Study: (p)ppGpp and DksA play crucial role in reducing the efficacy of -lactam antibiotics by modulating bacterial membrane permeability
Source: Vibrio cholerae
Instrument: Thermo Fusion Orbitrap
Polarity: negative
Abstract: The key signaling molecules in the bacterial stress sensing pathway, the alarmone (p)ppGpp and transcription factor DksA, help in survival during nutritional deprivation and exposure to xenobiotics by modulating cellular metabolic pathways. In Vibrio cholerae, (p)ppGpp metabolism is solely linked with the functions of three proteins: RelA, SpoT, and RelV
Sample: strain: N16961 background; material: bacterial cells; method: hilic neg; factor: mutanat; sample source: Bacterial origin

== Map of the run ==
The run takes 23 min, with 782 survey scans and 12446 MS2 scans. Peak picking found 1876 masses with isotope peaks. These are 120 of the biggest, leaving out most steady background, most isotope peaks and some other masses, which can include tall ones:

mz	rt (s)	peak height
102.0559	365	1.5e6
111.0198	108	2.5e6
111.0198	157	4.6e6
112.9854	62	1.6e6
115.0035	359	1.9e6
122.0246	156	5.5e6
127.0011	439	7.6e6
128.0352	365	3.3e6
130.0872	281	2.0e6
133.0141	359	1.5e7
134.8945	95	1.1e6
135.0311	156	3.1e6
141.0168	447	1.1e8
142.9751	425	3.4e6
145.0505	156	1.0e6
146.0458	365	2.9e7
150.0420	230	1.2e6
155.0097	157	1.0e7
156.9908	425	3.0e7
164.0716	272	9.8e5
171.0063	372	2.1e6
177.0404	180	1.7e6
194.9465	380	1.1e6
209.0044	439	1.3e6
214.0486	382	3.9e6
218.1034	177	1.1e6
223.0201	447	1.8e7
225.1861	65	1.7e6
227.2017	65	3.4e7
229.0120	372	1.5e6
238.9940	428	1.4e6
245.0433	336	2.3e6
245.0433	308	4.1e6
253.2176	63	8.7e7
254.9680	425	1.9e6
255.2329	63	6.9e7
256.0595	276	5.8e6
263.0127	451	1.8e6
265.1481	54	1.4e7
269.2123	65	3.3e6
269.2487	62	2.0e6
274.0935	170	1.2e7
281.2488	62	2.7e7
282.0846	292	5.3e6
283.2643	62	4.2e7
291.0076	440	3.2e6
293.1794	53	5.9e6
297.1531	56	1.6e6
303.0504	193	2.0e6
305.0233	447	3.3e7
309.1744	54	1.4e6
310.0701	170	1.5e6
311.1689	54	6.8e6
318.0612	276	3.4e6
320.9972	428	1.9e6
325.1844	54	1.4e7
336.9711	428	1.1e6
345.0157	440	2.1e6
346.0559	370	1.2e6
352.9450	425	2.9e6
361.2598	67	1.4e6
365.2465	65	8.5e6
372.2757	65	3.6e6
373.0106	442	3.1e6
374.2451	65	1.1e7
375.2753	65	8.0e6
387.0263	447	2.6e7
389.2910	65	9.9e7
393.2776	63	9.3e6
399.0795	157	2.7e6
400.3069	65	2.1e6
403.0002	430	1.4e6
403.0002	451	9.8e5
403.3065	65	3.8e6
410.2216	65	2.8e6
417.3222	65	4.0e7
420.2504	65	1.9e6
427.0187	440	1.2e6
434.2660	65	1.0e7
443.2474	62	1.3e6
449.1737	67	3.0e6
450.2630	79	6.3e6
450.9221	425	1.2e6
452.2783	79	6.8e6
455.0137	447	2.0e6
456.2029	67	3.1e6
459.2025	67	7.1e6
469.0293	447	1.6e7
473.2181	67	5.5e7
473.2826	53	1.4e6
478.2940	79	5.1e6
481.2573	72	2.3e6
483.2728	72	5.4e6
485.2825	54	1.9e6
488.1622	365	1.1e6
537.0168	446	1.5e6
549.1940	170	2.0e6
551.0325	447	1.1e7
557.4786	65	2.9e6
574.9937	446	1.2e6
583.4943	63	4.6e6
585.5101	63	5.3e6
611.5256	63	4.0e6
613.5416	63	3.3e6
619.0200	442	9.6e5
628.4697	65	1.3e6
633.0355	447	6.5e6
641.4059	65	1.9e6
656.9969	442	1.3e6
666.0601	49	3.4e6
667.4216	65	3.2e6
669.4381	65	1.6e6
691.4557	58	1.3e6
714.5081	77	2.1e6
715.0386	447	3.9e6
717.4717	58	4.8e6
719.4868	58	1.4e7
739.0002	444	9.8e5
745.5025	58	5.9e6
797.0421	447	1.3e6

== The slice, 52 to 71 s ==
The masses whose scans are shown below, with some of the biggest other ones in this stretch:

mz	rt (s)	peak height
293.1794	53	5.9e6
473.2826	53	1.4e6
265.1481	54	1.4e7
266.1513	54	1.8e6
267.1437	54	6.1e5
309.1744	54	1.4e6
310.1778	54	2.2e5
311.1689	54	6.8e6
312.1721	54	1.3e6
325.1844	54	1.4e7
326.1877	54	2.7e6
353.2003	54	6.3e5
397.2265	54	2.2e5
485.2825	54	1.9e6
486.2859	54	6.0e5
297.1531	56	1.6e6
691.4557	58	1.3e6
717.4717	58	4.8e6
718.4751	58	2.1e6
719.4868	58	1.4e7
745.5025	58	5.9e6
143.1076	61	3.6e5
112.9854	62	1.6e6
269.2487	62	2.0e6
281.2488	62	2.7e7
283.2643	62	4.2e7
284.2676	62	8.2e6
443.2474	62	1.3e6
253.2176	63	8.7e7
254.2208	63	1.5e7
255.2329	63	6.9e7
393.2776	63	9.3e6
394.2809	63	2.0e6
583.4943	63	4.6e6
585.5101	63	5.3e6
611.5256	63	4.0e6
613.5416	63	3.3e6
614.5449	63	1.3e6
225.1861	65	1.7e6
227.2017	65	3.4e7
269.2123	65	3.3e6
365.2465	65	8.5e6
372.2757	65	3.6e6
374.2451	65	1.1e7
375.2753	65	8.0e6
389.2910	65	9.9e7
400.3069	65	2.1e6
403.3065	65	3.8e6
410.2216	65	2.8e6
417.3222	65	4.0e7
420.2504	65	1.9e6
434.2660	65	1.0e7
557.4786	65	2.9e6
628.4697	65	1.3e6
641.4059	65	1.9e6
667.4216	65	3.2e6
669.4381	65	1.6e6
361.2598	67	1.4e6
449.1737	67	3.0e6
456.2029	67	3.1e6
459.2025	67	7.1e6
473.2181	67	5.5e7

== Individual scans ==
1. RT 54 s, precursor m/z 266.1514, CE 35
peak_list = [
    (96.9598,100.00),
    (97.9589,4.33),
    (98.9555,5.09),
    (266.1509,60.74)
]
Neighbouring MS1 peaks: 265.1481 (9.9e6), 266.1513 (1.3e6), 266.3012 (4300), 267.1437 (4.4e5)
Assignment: [M-H]- of C12H26O4S; probably Dodecyl sulfate, CCCCCCCCCCCCOS(=O)(=O)O or a near isomer. Class: Organic sulfuric acids and derivatives. What was isolated is the M+1 isotope of that ion.

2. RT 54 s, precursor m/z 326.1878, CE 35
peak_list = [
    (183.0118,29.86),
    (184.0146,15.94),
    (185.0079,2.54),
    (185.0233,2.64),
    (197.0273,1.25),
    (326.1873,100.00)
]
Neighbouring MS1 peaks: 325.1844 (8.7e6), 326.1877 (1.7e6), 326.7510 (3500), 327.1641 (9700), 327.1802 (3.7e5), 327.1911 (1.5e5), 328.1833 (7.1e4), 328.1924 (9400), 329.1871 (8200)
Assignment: Tentatively 4-dodecan-6-ylbenzenesulfonic acid, CCCCCCC(CCCCC)c1ccc(S(=O)(=O)O)cc1 or a related isomer (C18H30O3S, [M-H]-). Class: Benzene and substituted derivatives. What was isolated is the M+1 isotope of that ion.

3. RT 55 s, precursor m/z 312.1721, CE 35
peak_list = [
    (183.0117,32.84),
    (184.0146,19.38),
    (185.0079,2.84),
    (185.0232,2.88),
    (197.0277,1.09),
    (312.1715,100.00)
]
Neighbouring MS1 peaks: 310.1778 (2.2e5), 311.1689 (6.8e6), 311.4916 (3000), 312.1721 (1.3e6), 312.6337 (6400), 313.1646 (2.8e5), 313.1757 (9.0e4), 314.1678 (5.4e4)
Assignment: Ion C17H27O3S-, likely [M-H]- of C17H28O3S; structure open. Class: Benzene and substituted derivatives. What was isolated is the M+1 isotope of that ion.

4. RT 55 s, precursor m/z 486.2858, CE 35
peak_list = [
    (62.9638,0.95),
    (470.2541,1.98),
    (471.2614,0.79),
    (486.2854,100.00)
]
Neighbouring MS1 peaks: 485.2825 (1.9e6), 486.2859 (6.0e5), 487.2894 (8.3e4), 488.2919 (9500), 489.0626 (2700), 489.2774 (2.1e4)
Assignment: Best ion formula, uncertain: C29H42O4P-. What was isolated is the M+1 isotope of that ion.

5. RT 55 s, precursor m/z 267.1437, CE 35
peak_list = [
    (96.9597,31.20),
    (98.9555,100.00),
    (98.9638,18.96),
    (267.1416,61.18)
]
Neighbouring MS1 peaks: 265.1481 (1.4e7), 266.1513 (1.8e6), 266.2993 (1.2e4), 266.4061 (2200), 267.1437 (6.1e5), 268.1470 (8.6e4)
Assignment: Best ion formula, uncertain: C12H25O4S-. What was isolated is the M+2 isotope of that ion.

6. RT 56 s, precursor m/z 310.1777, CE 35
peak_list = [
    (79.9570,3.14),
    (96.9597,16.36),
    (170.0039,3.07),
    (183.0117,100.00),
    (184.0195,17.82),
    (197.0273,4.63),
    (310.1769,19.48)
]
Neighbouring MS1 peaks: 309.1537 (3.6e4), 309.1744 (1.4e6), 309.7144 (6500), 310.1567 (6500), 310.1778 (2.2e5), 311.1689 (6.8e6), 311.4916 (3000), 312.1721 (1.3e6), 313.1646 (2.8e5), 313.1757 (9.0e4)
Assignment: Ion formula C14H29O5S-; adduct and structure open. What was isolated is the M+1 isotope of that ion.

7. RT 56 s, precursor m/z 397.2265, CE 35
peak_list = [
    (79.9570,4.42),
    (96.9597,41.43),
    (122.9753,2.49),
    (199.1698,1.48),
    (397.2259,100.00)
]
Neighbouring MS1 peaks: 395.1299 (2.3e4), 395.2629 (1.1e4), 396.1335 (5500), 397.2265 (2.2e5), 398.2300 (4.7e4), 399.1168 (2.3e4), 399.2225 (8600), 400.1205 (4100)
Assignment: Tentatively 2-[2-(2-dodecoxyethoxy)ethoxy]ethyl hydrogen sulfate, CCCCCCCCCCCCOCCOCCOCCOS(=O)(=O)O or a related isomer (C18H38O7S, [M-H]-). Class: Organic sulfuric acids and derivatives.
Peak formulas, by exact mass:
  397.2259: C18H37O7S- (precursor)
  122.9753: C2H3O4S-
  96.9597: HO4S-

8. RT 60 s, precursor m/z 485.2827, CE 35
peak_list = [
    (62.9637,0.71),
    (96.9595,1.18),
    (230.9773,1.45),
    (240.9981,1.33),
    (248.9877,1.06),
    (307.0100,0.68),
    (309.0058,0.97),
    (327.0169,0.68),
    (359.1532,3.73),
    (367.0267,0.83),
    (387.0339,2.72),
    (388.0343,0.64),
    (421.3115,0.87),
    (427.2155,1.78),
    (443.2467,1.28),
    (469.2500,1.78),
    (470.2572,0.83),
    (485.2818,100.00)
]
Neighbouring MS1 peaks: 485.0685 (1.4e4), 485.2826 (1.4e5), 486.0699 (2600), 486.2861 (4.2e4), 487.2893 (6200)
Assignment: Best ion formula, uncertain: C29H42O4P-.

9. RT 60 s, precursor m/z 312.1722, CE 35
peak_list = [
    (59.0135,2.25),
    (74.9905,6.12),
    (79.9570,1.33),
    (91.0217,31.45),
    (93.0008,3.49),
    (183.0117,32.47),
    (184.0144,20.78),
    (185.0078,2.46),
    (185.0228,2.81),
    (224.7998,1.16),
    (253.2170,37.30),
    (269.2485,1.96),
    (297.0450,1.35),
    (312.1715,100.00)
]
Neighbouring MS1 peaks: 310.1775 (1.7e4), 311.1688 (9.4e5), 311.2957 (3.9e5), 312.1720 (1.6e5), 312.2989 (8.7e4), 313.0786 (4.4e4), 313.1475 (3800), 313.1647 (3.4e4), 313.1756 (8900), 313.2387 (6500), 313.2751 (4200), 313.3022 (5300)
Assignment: Ion C17H27O3S-, likely [M-H]- of C17H28O3S; structure open. Class: Benzene and substituted derivatives. What was isolated is the M+1 isotope of that ion.

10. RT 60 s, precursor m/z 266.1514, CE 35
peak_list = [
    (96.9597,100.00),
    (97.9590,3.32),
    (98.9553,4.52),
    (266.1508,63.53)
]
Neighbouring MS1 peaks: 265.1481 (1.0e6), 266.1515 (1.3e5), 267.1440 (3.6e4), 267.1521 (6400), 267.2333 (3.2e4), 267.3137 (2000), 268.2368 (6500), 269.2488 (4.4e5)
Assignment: [M-H]- of C12H26O4S; probably Dodecyl sulfate, CCCCCCCCCCCCOS(=O)(=O)O or a near isomer. Class: Organic sulfuric acids and derivatives. What was isolated is the M+1 isotope of that ion.

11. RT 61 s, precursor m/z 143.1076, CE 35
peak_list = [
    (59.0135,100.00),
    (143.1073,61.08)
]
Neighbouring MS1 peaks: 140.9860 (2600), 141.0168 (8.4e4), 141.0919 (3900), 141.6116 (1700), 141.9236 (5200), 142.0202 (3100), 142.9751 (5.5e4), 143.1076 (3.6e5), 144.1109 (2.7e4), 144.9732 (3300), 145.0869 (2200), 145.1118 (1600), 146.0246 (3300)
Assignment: Ion C8H15O2-, likely [M-H]- of C8H16O2; structure open.
Structure candidates for C8H16O2 [M-H]-, most likely first:
  0.25 Hexyl acetate, CCCCCCOC(C)=O
  0.75 something else
Peak formulas, by exact mass:
  143.1073: C8H15O2- (precursor)
  59.0135: C2H3O2- loss of C6H12

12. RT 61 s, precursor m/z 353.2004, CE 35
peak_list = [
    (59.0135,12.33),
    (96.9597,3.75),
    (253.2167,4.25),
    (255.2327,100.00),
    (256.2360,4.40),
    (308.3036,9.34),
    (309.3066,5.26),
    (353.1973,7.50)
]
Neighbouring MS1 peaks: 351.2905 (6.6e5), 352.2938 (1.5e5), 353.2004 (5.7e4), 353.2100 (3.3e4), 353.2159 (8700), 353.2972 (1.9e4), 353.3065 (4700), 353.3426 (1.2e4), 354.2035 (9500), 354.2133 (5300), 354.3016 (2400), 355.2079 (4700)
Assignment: Ion C16H33O6S-, likely [M+CH3COO]- of C14H30O4S; structure open. Class: Organic sulfuric acids and derivatives. Another ion of the same compound would help confirm this. The spectrum may be mixed.
Peak formulas, by exact mass:
  353.1973: C16H33O6S- (precursor)
  255.2327: C16H31O2- loss of H2O4S
  253.2167: C16H29O2-
  59.0135: C2H3O2-

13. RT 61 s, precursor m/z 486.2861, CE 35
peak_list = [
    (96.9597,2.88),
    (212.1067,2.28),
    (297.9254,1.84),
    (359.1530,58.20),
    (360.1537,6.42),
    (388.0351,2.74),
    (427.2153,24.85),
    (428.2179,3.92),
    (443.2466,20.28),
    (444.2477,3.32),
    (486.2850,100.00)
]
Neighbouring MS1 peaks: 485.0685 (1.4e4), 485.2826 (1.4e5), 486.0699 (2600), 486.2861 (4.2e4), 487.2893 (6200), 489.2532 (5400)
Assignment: Best ion formula, uncertain: C29H42O4P-. What was isolated is the M+1 isotope of that ion.

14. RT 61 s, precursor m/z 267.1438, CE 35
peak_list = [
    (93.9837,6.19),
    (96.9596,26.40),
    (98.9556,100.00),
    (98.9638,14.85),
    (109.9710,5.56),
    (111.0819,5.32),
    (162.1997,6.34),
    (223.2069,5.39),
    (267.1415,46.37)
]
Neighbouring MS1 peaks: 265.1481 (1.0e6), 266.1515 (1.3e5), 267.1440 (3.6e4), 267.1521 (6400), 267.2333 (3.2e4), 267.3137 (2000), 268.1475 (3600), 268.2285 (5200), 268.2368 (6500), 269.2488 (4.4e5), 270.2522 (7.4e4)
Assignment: Best ion formula, uncertain: C12H25O4S-. What was isolated is the M+2 isotope of that ion. The spectrum may be mixed.

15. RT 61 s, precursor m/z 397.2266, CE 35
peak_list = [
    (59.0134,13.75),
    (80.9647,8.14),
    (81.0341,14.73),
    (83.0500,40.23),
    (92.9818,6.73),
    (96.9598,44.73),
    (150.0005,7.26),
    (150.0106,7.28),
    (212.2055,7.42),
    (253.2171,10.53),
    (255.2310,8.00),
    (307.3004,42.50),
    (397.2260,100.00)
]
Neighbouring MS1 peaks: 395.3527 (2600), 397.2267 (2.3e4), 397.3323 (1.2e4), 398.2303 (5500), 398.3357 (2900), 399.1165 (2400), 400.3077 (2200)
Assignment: Ion formula C18H37O7S-; adduct and structure open. Class: Organic sulfuric acids and derivatives. A better scan would help confirm this.
Peak formulas, by exact mass:
  397.2260: C18H37O7S- (precursor)
  253.2171: C16H29O2-
  96.9598: HO4S-
  83.0500: C5H7O-
  81.0341: C5H5O-
  80.9647: HO3S-
  59.0134: C2H3O2-

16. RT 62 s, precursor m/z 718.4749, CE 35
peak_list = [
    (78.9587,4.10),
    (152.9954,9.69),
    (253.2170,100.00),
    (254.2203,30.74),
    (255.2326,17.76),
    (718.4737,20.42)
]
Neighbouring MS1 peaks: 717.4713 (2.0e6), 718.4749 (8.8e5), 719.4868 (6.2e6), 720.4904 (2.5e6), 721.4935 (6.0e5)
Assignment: Best ion formula, uncertain: C38H70O10P-.

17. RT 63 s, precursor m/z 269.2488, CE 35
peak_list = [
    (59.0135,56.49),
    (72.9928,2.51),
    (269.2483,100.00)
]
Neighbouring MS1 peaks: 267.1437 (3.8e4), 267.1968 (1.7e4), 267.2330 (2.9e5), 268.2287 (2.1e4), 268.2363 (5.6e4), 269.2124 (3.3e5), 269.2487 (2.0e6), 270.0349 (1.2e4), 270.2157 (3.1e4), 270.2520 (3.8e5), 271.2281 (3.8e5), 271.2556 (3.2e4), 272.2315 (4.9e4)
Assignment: Ion formula C17H33O2-; adduct and structure open.
Peak formulas, by exact mass:
  269.2483: C17H33O2- (precursor)
  59.0135: C2H3O2-

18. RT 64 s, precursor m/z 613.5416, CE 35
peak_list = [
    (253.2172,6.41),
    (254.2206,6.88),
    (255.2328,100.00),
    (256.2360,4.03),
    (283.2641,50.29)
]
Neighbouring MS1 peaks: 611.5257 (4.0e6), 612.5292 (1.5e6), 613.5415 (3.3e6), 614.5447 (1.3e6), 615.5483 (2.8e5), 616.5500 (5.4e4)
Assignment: Ion formula C37H73O6-; adduct and structure open.
Peak formulas, by exact mass:
  283.2641: C18H35O2-
  255.2328: C16H31O2-
  253.2172: C16H29O2-

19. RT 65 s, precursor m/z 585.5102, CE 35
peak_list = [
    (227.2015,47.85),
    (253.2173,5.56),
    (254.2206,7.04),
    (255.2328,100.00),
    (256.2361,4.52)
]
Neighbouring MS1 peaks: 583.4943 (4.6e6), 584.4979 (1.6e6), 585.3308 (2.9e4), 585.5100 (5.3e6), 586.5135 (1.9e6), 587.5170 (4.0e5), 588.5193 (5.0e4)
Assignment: Level 4: C35H69O6-.
Peak formulas, by exact mass:
  255.2328: C16H31O2-
  253.2173: C16H29O2-
  227.2015: C14H27O2-

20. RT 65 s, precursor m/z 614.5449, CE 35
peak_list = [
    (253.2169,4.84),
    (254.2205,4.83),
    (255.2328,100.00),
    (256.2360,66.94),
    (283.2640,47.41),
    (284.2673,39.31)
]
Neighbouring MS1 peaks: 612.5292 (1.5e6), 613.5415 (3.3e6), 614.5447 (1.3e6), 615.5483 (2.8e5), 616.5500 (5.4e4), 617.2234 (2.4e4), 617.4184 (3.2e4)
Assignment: Ion formula C37H73O6-; adduct and structure open. What was isolated is the M+1 isotope of that ion.

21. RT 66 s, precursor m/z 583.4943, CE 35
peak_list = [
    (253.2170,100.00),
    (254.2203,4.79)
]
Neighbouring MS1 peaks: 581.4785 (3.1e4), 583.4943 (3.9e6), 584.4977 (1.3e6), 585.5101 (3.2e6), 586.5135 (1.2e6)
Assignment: Ion C35H67O6-, likely [M+HCOO]- of C34H66O4; structure open. Another ion of the same compound would help confirm this.
Peak formulas, by exact mass:
  253.2170: C16H29O2-

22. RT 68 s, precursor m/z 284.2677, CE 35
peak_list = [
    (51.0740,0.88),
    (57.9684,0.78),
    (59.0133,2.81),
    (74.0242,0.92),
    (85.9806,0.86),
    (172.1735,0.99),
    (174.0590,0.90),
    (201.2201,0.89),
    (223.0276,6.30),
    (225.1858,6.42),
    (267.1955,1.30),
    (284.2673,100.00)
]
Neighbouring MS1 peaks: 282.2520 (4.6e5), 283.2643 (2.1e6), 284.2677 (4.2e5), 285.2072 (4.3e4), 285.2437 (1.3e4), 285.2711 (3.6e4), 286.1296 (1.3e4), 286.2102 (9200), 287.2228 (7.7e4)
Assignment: Best ion formula, uncertain: C18H35O2-. What was isolated is the M+1 isotope of that ion.

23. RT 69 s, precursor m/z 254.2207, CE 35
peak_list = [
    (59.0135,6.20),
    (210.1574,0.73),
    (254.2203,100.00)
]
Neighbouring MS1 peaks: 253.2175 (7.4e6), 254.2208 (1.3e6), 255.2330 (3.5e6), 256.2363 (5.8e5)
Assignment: Ion formula C16H29O2-; adduct and structure open. What was isolated is the M+1 isotope of that ion.

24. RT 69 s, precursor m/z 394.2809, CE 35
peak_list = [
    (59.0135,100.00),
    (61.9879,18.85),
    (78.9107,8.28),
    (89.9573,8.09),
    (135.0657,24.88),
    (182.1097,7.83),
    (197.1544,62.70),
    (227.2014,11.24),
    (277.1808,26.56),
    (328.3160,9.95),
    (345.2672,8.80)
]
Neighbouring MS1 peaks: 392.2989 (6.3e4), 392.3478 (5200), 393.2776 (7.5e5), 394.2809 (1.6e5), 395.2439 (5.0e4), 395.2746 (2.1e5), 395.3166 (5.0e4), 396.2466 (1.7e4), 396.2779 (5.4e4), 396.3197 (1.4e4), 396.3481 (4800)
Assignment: Best ion formula, uncertain: C19H40NO7-. Another ion of the same compound would help confirm this.
Peak formulas, by exact mass:
  277.1808: C17H25O3-
  227.2014: C14H27O2-
  197.1544: C12H21O2-
  135.0657: C5H11O4-
  59.0135: C2H3O2-

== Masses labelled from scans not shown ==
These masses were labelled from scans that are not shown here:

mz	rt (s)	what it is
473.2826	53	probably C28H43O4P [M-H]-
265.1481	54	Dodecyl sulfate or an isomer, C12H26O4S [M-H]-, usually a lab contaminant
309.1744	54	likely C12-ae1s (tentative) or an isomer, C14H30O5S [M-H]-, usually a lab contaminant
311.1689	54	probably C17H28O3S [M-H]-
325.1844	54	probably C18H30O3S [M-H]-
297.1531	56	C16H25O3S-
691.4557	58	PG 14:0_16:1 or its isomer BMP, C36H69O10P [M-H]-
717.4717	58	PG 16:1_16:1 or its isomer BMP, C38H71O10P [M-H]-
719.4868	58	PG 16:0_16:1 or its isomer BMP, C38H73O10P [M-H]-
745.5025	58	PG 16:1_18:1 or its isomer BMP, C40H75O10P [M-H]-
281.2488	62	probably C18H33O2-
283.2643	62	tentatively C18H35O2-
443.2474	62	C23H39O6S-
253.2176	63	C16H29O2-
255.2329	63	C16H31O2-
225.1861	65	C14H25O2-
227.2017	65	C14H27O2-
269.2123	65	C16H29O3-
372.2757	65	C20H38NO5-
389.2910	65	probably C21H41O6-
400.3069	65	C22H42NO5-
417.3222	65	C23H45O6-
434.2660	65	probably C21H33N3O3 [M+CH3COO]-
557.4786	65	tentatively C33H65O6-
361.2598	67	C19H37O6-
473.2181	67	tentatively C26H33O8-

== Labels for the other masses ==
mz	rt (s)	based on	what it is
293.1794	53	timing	probably [M-H]- of the molecule that gives 353.2003 (C14H30O4S)
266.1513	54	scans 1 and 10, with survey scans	probably an isotope peak of 265.1481
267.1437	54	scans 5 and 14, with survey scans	probably an isotope peak of 265.1481
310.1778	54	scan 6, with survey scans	probably an isotope peak of 309.1744
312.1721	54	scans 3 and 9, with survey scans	probably an isotope peak of 311.1689
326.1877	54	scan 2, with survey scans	probably an isotope peak of 325.1844
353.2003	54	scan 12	probably C14H30O4S [M+CH3COO]- (the spectrum may be mixed)
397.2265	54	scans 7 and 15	tentatively 2-[2-(2-dodecoxyethoxy)ethoxy]ethyl hydrogen sulfate or an isomer, C18H38O7S [M-H]-, usually a lab contaminant
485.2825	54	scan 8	tentatively C29H42O4P-
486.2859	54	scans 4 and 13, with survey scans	probably an isotope peak of 485.2825
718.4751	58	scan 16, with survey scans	probably an isotope peak of 717.4717
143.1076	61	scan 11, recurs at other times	probably C8H16O2 [M-H]- (perhaps background, or a peak's tail)
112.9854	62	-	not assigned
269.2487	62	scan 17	C17H33O2-
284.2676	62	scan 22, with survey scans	probably an isotope peak of 283.2643
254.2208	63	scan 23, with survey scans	probably an isotope peak of 253.2176
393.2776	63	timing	probably [M+Cl]- of the molecule that gives 417.3222 (C21H42O4)
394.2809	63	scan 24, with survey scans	probably an isotope peak of 393.2776, and not the ion that its scan alone suggests
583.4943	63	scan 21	probably C34H66O4 [M+HCOO]-
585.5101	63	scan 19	C35H69O6-
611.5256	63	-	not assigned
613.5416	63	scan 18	C37H73O6-
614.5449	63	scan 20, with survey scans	probably an isotope peak of 613.5416
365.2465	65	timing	probably [M+Cl]- of the molecule that gives 389.2910 (C19H38O4)
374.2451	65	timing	probably [M-H]- of the molecule that gives 434.2660 (C21H33N3O3)
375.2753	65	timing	probably [M+HCOO]- of the molecule that gives 389.2910 (C19H38O4)
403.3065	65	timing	probably [M+HCOO]- of the molecule that gives 417.3222 (C21H42O4)
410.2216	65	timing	probably [M+Cl]- of the molecule that gives 434.2660 (C21H33N3O3)
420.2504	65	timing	probably [M+HCOO]- of the molecule that gives 434.2660 (C21H33N3O3)
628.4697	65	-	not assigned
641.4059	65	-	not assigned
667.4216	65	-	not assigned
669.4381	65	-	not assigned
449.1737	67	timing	probably [M+Cl]- of the molecule that gives 473.2181 (tentatively C24H30O6)
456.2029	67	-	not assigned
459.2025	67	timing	probably [M+HCOO]- of the molecule that gives 473.2181 (tentatively C24H30O6)

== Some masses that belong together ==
- At 54 s, 2 masses probably come from one molecule, C14H30O4S: 353.2003 [M+CH3COO]- and 293.1794 [M-H]-.
- At 65 s, 4 masses probably come from one molecule, C21H33N3O3: 434.2660 [M+CH3COO]-, 374.2451 [M-H]-, 420.2504 [M+HCOO]- and 410.2216 [M+Cl]-.
- At 65 s, 3 masses probably come from one molecule, C19H38O4: 389.2910 [M+CH3COO]-, 375.2753 [M+HCOO]- and 365.2465 [M+Cl]-.
- At 65 s, 3 masses probably come from one molecule, C21H42O4: 417.3222 [M+CH3COO]-, 403.3065 [M+HCOO]- and 393.2776 [M+Cl]-.
- At 67 s, 3 masses probably come from one molecule, C24H30O6: 473.2181 [M+CH3COO]-, 459.2025 [M+HCOO]- and 449.1737 [M+Cl]-.